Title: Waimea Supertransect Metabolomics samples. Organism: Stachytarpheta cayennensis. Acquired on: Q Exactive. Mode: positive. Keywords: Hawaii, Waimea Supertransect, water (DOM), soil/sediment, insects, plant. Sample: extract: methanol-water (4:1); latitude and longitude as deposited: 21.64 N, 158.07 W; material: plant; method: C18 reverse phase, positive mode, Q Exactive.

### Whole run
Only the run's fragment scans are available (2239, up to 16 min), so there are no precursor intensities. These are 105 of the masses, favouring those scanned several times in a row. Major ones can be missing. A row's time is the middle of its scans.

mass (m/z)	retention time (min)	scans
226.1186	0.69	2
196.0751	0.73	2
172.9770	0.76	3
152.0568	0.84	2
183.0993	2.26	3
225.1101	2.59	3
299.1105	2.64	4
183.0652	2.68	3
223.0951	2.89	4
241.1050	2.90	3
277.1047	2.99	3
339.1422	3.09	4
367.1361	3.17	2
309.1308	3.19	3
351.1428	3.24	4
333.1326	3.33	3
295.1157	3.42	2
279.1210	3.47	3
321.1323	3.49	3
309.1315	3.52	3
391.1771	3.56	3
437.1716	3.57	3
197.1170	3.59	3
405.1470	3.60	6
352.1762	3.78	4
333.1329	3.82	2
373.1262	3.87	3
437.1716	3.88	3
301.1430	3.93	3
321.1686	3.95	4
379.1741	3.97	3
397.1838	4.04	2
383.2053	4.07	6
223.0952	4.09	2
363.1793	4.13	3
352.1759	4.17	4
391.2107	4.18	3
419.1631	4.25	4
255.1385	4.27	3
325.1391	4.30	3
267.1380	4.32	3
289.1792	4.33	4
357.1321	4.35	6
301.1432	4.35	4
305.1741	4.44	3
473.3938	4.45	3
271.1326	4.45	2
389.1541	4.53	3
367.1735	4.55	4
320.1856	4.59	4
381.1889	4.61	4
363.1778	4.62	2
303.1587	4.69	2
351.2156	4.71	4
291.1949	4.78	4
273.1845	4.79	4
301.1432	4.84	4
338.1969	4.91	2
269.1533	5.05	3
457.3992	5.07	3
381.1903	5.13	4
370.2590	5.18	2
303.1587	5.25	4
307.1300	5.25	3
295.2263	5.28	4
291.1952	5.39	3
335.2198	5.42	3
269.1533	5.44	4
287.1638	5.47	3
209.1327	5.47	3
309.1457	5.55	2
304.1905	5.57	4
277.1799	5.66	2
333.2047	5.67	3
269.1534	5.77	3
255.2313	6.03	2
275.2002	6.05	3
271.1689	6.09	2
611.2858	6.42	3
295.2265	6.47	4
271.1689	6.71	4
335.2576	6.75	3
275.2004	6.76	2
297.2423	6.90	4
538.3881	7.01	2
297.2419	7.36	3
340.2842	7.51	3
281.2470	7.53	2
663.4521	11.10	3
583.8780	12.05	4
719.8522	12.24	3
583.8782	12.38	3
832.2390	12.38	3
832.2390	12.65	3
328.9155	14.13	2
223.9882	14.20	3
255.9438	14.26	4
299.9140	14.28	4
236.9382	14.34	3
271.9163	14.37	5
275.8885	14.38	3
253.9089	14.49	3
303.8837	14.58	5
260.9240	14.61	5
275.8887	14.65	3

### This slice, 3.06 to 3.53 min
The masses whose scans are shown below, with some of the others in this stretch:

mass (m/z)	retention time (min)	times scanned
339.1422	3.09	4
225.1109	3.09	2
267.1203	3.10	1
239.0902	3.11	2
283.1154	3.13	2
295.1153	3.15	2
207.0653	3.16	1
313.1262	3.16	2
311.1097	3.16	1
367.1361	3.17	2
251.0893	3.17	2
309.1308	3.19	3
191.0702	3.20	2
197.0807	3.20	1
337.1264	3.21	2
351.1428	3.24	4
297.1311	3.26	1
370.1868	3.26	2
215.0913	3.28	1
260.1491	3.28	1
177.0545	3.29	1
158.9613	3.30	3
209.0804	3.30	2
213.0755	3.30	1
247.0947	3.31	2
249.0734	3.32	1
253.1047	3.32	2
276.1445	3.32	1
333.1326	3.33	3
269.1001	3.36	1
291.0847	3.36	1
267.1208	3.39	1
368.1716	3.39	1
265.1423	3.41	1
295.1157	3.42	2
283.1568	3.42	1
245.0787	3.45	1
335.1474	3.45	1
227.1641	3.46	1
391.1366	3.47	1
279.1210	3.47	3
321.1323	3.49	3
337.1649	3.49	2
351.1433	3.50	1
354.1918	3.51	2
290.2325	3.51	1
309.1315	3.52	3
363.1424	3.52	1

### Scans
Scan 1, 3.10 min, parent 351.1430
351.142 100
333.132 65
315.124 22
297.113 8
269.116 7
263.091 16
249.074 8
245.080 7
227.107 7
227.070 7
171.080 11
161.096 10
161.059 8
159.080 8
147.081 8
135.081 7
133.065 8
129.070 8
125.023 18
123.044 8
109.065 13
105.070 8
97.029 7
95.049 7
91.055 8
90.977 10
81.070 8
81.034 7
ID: C18H23O7+; most likely C18H22O7 as [M+H]+. No structure assigned.
Peak formulas, by exact mass: m/z 351.142 C18H23O7+ (precursor) | m/z 333.132 C18H21O6+ | m/z 315.124 C18H19O5+ | m/z 297.113 C18H17O4+ | m/z 263.091 C14H15O5+ | m/z 227.107 C15H15O2+ | m/z 171.080 C12H11O+ | m/z 161.096 C11H13O+ | m/z 161.059 C10H9O2+ | m/z 159.080 C11H11O+ | m/z 147.081 C10H11O+ | m/z 135.081 C9H11O+ | m/z 133.065 C9H9O+ | m/z 129.070 C10H9+ | m/z 125.023 C6H5O3+ | m/z 123.044 C7H7O2+ | m/z 109.065 C7H9O+ | m/z 105.070 C8H9+ | m/z 97.029 C5H5O2+ | m/z 95.049 C6H7O+ | m/z 91.055 C7H7+ | m/z 81.070 C6H9+ | m/z 81.034 C5H5O+

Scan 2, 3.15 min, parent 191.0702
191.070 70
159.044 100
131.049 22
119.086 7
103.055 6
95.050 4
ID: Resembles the [M+H-H2O]+ spectrum of Sinapyl alcohol (COc1cc(C=CCO)cc(OC)c1O, m/z 193.0859); the precursor differs by -H2. That gives C11H11O3+. The scaffold is a hypothesis.
Peak formulas, by exact mass: m/z 191.070 C11H11O3+ (precursor) | m/z 159.044 C10H7O2+ | m/z 131.049 C9H7O+ | m/z 119.086 C9H11+ | m/z 103.055 C8H7+ | m/z 95.050 C6H7O+

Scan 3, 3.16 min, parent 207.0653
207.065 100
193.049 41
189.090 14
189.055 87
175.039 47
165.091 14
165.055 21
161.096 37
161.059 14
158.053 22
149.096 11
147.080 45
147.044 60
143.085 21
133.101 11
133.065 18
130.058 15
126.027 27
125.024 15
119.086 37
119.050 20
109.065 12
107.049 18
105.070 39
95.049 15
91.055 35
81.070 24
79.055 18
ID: Tentative composition C11H11O4+.
Peak formulas, by exact mass: m/z 207.065 C11H11O4+ (precursor) | m/z 193.049 C10H9O4+ | m/z 189.055 C11H9O3+ | m/z 175.039 C10H7O3+ | m/z 165.055 C9H9O3+ | m/z 161.059 C10H9O2+ | m/z 147.044 C9H7O2+ | m/z 133.065 C9H9O+ | m/z 125.024 C6H5O3+ | m/z 119.086 C9H11+ | m/z 119.050 C8H7O+ | m/z 109.065 C7H9O+ | m/z 107.049 C7H7O+ | m/z 105.070 C8H9+ | m/z 95.049 C6H7O+ | m/z 91.055 C7H7+ | m/z 79.055 C6H7+

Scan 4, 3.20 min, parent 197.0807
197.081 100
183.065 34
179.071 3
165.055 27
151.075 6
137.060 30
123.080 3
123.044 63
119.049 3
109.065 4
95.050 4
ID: Ion formula C10H13O4+; adduct and structure open.
Peak formulas, by exact mass: m/z 197.081 C10H13O4+ (precursor) | m/z 183.065 C9H11O4+ | m/z 179.071 C10H11O3+ | m/z 165.055 C9H9O3+ | m/z 151.075 C9H11O2+ | m/z 137.060 C8H9O2+ | m/z 123.080 C8H11O+ | m/z 123.044 C7H7O2+ | m/z 119.049 C8H7O+ | m/z 109.065 C7H9O+ | m/z 95.050 C6H7O+

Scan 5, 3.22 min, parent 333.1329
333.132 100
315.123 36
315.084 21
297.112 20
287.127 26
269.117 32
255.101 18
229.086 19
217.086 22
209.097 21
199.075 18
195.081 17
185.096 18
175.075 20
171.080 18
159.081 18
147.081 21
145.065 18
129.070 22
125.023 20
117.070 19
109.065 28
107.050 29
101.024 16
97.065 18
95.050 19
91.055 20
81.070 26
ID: Ion formula C18H21O6+; adduct and structure open.
Peak formulas, by exact mass: m/z 333.132 C18H21O6+ (precursor) | m/z 315.123 C18H19O5+ | m/z 297.112 C18H17O4+ | m/z 287.127 C17H19O4+ | m/z 269.117 C17H17O3+ | m/z 255.101 C16H15O3+ | m/z 229.086 C14H13O3+ | m/z 217.086 C13H13O3+ | m/z 209.097 C15H13O+ | m/z 199.075 C13H11O2+ | m/z 195.081 C14H11O+ | m/z 185.096 C13H13O+ | m/z 175.075 C11H11O2+ | m/z 171.080 C12H11O+ | m/z 159.081 C11H11O+ | m/z 147.081 C10H11O+ | m/z 145.065 C10H9O+ | m/z 129.070 C10H9+ | m/z 125.023 C6H5O3+ | m/z 117.070 C9H9+ | m/z 109.065 C7H9O+ | m/z 107.050 C7H7O+ | m/z 101.024 C4H5O3+ | m/z 97.065 C6H9O+ | m/z 95.050 C6H7O+ | m/z 91.055 C7H7+ | m/z 81.070 C6H9+

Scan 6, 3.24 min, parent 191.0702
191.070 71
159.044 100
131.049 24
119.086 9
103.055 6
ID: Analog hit: Sinapyl alcohol | COc1cc(C=CCO)cc(OC)c1O | [M+H-H2O]+ | delta -2.0157 | -H2. Ion formula C11H11O3+. The link is tentative.
Peak formulas, by exact mass: m/z 191.070 C11H11O3+ (precursor) | m/z 159.044 C10H7O2+ | m/z 131.049 C9H7O+ | m/z 119.086 C9H11+ | m/z 103.055 C8H7+

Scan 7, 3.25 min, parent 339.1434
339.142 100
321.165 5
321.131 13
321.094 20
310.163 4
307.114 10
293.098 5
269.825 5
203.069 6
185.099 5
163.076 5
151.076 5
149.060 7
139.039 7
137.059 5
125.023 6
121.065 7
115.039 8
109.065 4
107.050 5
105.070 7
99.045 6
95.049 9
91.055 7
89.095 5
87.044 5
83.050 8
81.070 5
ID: By mass alone: 139.039 C7H7O3+, 115.039 C5H7O3+, 107.050 C7H7O+, 105.070 C8H9+, 99.045 C5H7O2+, 95.049 C6H7O+, 91.055 C7H7+, 87.044 C4H7O2+, 83.050 C5H7O+, 81.070 C6H9+. Commonly read as 91.055 (benzyl or tropylium), though other structures fit.

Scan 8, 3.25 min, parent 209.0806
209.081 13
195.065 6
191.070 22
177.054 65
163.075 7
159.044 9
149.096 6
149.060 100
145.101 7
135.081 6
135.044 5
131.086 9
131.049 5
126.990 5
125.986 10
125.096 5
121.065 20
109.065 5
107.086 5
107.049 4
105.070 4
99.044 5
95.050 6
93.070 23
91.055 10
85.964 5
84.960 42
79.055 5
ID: Ion formula C11H13O4+; adduct and structure open.
Peak formulas, by exact mass: m/z 209.081 C11H13O4+ (precursor) | m/z 195.065 C10H11O4+ | m/z 191.070 C11H11O3+ | m/z 177.054 C10H9O3+ | m/z 163.075 C10H11O2+ | m/z 159.044 C10H7O2+ | m/z 149.060 C9H9O2+ | m/z 135.081 C9H11O+ | m/z 135.044 C8H7O2+ | m/z 131.086 C10H11+ | m/z 131.049 C9H7O+ | m/z 125.096 C8H13O+ | m/z 121.065 C8H9O+ | m/z 109.065 C7H9O+ | m/z 107.086 C8H11+ | m/z 107.049 C7H7O+ | m/z 105.070 C8H9+ | m/z 99.044 C5H7O2+ | m/z 95.050 C6H7O+ | m/z 93.070 C7H9+ | m/z 91.055 C7H7+ | m/z 79.055 C6H7+

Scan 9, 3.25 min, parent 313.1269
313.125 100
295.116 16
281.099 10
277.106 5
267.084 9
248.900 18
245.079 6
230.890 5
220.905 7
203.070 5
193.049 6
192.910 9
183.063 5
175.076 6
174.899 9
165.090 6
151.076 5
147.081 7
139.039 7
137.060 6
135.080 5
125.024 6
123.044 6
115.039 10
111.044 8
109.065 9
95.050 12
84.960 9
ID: Precursor loses 2 H2O to 277.106, C6H10O5 to 151.076. By mass alone: 115.039 C5H7O3+, 95.050 C6H7O+.

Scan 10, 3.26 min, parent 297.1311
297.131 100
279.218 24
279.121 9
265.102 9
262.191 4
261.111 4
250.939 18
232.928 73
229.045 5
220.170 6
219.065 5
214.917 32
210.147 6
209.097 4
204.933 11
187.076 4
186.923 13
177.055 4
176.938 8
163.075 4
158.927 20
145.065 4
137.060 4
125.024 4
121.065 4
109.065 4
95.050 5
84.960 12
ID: Precursor loses H2O to 279.121. By mass alone: 109.065 C7H9O+, 95.050 C6H7O+.

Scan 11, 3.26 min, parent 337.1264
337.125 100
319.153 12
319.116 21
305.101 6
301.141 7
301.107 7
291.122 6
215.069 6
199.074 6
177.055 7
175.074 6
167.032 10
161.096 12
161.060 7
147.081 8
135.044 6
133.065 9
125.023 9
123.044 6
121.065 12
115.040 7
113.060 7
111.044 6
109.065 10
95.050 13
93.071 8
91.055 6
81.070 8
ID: Precursor loses H2O to 319.116, CH4O to 305.101, 2 H2O to 301.107, C6H8O6 to 161.096. By mass alone: 115.040 C5H7O3+, 111.044 C6H7O2+, 95.050 C6H7O+, 93.071 C7H9+, 91.055 C7H7+, 81.070 C6H9+. Commonly read as 91.055 (benzyl or tropylium), though other structures fit.

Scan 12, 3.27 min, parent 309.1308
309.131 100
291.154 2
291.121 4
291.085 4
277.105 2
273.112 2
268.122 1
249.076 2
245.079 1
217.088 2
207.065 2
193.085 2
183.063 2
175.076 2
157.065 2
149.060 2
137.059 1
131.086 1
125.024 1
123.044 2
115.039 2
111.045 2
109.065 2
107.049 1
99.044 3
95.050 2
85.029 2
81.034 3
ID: Tentative composition C14H22NaO6+.
Peak formulas, by exact mass: m/z 309.131 C14H22NaO6+ (precursor) | m/z 291.121 C14H20NaO5+ | m/z 277.105 C13H18NaO5+ | m/z 207.065 C11H11O4+ | m/z 193.085 C11H13O3+ | m/z 183.063 C7H12NaO4+ | m/z 175.076 C11H11O2+ | m/z 157.065 C11H9O+ | m/z 149.060 C9H9O2+ | m/z 137.059 C8H9O2+ | m/z 131.086 C10H11+ | m/z 125.024 C6H5O3+ | m/z 123.044 C7H7O2+ | m/z 115.039 C5H7O3+ | m/z 111.045 C6H7O2+ | m/z 109.065 C7H9O+ | m/z 107.049 C7H7O+ | m/z 99.044 C5H7O2+ | m/z 95.050 C6H7O+ | m/z 85.029 C4H5O2+ | m/z 81.034 C5H5O+

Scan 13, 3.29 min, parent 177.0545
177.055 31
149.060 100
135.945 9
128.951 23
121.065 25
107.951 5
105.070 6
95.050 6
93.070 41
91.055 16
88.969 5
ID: Tentative composition C10H9O3+.
Peak formulas, by exact mass: m/z 177.055 C10H9O3+ (precursor) | m/z 149.060 C9H9O2+ | m/z 121.065 C8H9O+ | m/z 105.070 C8H9+ | m/z 95.050 C6H7O+ | m/z 93.070 C7H9+ | m/z 91.055 C7H7+

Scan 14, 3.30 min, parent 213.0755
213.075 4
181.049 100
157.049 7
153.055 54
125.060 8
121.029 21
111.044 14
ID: C10H13O5+; most likely C10H12O5 as [M+H]+. No structure assigned.
Peak formulas, by exact mass: m/z 213.075 C10H13O5+ (precursor) | m/z 181.049 C9H9O4+ | m/z 157.049 C7H9O4+ | m/z 153.055 C8H9O3+ | m/z 125.060 C7H9O2+ | m/z 121.029 C7H5O2+ | m/z 111.044 C6H7O2+

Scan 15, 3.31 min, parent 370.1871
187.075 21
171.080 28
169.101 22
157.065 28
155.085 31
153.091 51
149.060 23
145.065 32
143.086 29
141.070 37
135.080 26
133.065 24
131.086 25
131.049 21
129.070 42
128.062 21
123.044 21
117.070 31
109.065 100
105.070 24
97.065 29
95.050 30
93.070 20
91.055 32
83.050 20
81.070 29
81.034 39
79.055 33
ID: Tentative composition C18H28NO7+. This scan alone may not settle the call.
Peak formulas, by exact mass: m/z 187.075 C12H11O2+ | m/z 171.080 C12H11O+ | m/z 169.101 C13H13+ | m/z 157.065 C11H9O+ | m/z 155.085 C12H11+ | m/z 153.091 C9H13O2+ | m/z 149.060 C9H9O2+ | m/z 145.065 C10H9O+ | m/z 143.086 C11H11+ | m/z 141.070 C11H9+ | m/z 135.080 C9H11O+ | m/z 133.065 C9H9O+ | m/z 131.086 C10H11+ | m/z 131.049 C9H7O+ | m/z 129.070 C10H9+ | m/z 128.062 C10H8+• | m/z 123.044 C7H7O2+ | m/z 117.070 C9H9+ | m/z 109.065 C7H9O+ | m/z 105.070 C8H9+ | m/z 97.065 C6H9O+ | m/z 95.050 C6H7O+ | m/z 93.070 C7H9+ | m/z 91.055 C7H7+ | m/z 83.050 C5H7O+ | m/z 81.070 C6H9+ | m/z 81.034 C5H5O+ | m/z 79.055 C6H7+

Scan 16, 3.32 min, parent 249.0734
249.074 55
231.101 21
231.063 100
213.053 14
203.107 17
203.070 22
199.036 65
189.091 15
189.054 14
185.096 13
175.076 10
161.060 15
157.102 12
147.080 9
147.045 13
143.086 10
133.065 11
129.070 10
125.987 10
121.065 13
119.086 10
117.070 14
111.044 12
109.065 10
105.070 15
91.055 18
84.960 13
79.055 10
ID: Tentative composition C11H14NaO5+.
Peak formulas, by exact mass: m/z 249.074 C11H14NaO5+ (precursor) | m/z 231.063 C11H12NaO4+ | m/z 189.054 C11H9O3+ | m/z 175.076 C11H11O2+ | m/z 161.060 C10H9O2+ | m/z 147.080 C10H11O+ | m/z 147.045 C9H7O2+ | m/z 133.065 C9H9O+ | m/z 129.070 C10H9+ | m/z 121.065 C8H9O+ | m/z 119.086 C9H11+ | m/z 117.070 C9H9+ | m/z 111.044 C6H7O2+ | m/z 109.065 C7H9O+ | m/z 105.070 C8H9+ | m/z 91.055 C7H7+ | m/z 79.055 C6H7+

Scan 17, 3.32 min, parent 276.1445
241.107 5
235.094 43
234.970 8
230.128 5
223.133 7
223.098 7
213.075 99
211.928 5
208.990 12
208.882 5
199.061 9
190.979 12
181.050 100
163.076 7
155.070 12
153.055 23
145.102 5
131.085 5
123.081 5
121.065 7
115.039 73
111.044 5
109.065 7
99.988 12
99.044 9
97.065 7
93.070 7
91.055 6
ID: By mass alone: 115.039 C5H7O3+, 99.044 C5H7O2+, 97.065 C6H9O+, 93.070 C7H9+.

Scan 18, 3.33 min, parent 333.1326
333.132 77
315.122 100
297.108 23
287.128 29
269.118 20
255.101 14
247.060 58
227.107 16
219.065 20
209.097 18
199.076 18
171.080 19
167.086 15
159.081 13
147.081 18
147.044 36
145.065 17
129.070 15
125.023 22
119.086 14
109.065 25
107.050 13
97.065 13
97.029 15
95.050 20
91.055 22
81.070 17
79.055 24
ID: Ion formula C18H21O6+; adduct and structure open.
Peak formulas, by exact mass: m/z 333.132 C18H21O6+ (precursor) | m/z 315.122 C18H19O5+ | m/z 287.128 C17H19O4+ | m/z 269.118 C17H17O3+ | m/z 255.101 C16H15O3+ | m/z 247.060 C13H11O5+ | m/z 227.107 C15H15O2+ | m/z 219.065 C12H11O4+ | m/z 209.097 C15H13O+ | m/z 199.076 C13H11O2+ | m/z 171.080 C12H11O+ | m/z 167.086 C13H11+ | m/z 159.081 C11H11O+ | m/z 147.081 C10H11O+ | m/z 147.044 C9H7O2+ | m/z 145.065 C10H9O+ | m/z 129.070 C10H9+ | m/z 125.023 C6H5O3+ | m/z 119.086 C9H11+ | m/z 109.065 C7H9O+ | m/z 107.050 C7H7O+ | m/z 97.065 C6H9O+ | m/z 97.029 C5H5O2+ | m/z 95.050 C6H7O+ | m/z 91.055 C7H7+ | m/z 81.070 C6H9+ | m/z 79.055 C6H7+

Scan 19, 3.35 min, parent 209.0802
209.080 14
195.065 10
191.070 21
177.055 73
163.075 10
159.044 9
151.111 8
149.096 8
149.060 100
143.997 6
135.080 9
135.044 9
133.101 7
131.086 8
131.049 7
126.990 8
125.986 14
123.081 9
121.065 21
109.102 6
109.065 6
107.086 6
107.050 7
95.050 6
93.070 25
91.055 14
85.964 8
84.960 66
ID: Ion formula C11H13O4+; adduct and structure open.
Peak formulas, by exact mass: m/z 209.080 C11H13O4+ (precursor) | m/z 195.065 C10H11O4+ | m/z 191.070 C11H11O3+ | m/z 177.055 C10H9O3+ | m/z 163.075 C10H11O2+ | m/z 159.044 C10H7O2+ | m/z 149.060 C9H9O2+ | m/z 135.080 C9H11O+ | m/z 135.044 C8H7O2+ | m/z 131.086 C10H11+ | m/z 131.049 C9H7O+ | m/z 123.081 C8H11O+ | m/z 121.065 C8H9O+ | m/z 109.102 C8H13+ | m/z 109.065 C7H9O+ | m/z 107.086 C8H11+ | m/z 107.050 C7H7O+ | m/z 95.050 C6H7O+ | m/z 93.070 C7H9+ | m/z 91.055 C7H7+

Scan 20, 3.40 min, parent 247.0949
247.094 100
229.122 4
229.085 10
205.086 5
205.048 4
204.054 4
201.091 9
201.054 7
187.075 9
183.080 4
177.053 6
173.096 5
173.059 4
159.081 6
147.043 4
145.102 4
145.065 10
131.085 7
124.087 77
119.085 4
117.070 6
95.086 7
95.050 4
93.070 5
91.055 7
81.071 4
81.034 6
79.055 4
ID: Precursor loses H2O to 229.085, C2H4O2 to 187.075. By mass alone: 145.102 C11H13+, 131.085 C10H11+, 124.087 C6H10N3+, 117.070 C9H9+, 95.086 C7H11+, 95.050 C6H7O+, 93.070 C7H9+, 91.055 C7H7+, 81.071 C6H9+, 81.034 C5H5O+.

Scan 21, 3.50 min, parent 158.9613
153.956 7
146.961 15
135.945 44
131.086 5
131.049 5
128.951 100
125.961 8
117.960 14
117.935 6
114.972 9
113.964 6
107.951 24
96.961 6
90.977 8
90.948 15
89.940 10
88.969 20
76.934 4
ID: Reads as salt cluster ion.

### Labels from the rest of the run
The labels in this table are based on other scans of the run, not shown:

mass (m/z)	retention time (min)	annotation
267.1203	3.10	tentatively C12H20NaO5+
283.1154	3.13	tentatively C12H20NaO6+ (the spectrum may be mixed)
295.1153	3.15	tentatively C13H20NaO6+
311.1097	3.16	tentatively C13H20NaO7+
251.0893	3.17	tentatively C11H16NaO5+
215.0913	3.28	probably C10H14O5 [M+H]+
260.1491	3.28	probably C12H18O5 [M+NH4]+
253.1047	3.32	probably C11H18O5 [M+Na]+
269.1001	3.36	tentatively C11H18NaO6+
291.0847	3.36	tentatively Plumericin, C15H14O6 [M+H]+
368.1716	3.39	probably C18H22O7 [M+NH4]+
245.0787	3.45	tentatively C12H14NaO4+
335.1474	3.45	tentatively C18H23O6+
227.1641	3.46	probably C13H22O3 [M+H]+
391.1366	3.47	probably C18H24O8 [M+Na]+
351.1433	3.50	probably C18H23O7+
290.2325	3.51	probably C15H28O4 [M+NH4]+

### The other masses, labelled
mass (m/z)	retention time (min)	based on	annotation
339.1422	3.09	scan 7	unassigned
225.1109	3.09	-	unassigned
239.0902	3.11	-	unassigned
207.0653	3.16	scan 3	tentatively C11H11O4+
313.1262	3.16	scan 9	unassigned
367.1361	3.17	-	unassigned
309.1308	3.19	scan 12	tentatively C14H22NaO6+
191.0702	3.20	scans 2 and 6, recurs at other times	C11H11O3+ (perhaps background, or a peak's tail)
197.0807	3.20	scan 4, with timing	probably [M+H-H2O]+ of the molecule that gives 215.0913 (C10H14O5)
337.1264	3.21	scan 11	unassigned
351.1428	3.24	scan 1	probably C18H22O7 [M+H]+
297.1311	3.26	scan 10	unassigned
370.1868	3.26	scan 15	tentatively C18H28NO7+
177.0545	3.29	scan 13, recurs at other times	tentatively C10H9O3+ (perhaps background, or a peak's tail)
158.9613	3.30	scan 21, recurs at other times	probably a salt cluster ion (perhaps background, or a peak's tail)
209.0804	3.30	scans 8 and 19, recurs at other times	C11H13O4+ (perhaps background, or a peak's tail)
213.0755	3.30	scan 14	probably C10H12O5 [M+H]+
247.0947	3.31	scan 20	unassigned
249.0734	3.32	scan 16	tentatively C11H14NaO5+
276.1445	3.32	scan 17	unassigned
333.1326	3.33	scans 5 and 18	C18H21O6+
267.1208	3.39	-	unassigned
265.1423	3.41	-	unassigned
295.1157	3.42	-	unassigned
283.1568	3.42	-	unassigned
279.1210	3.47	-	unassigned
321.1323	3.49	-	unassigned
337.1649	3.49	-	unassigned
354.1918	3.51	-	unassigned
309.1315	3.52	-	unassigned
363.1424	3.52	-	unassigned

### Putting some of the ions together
- At 3.28 min, 2 masses probably come from one molecule, C10H14O5: 215.0913 [M+H]+ and 197.0807 [M+H-H2O]+.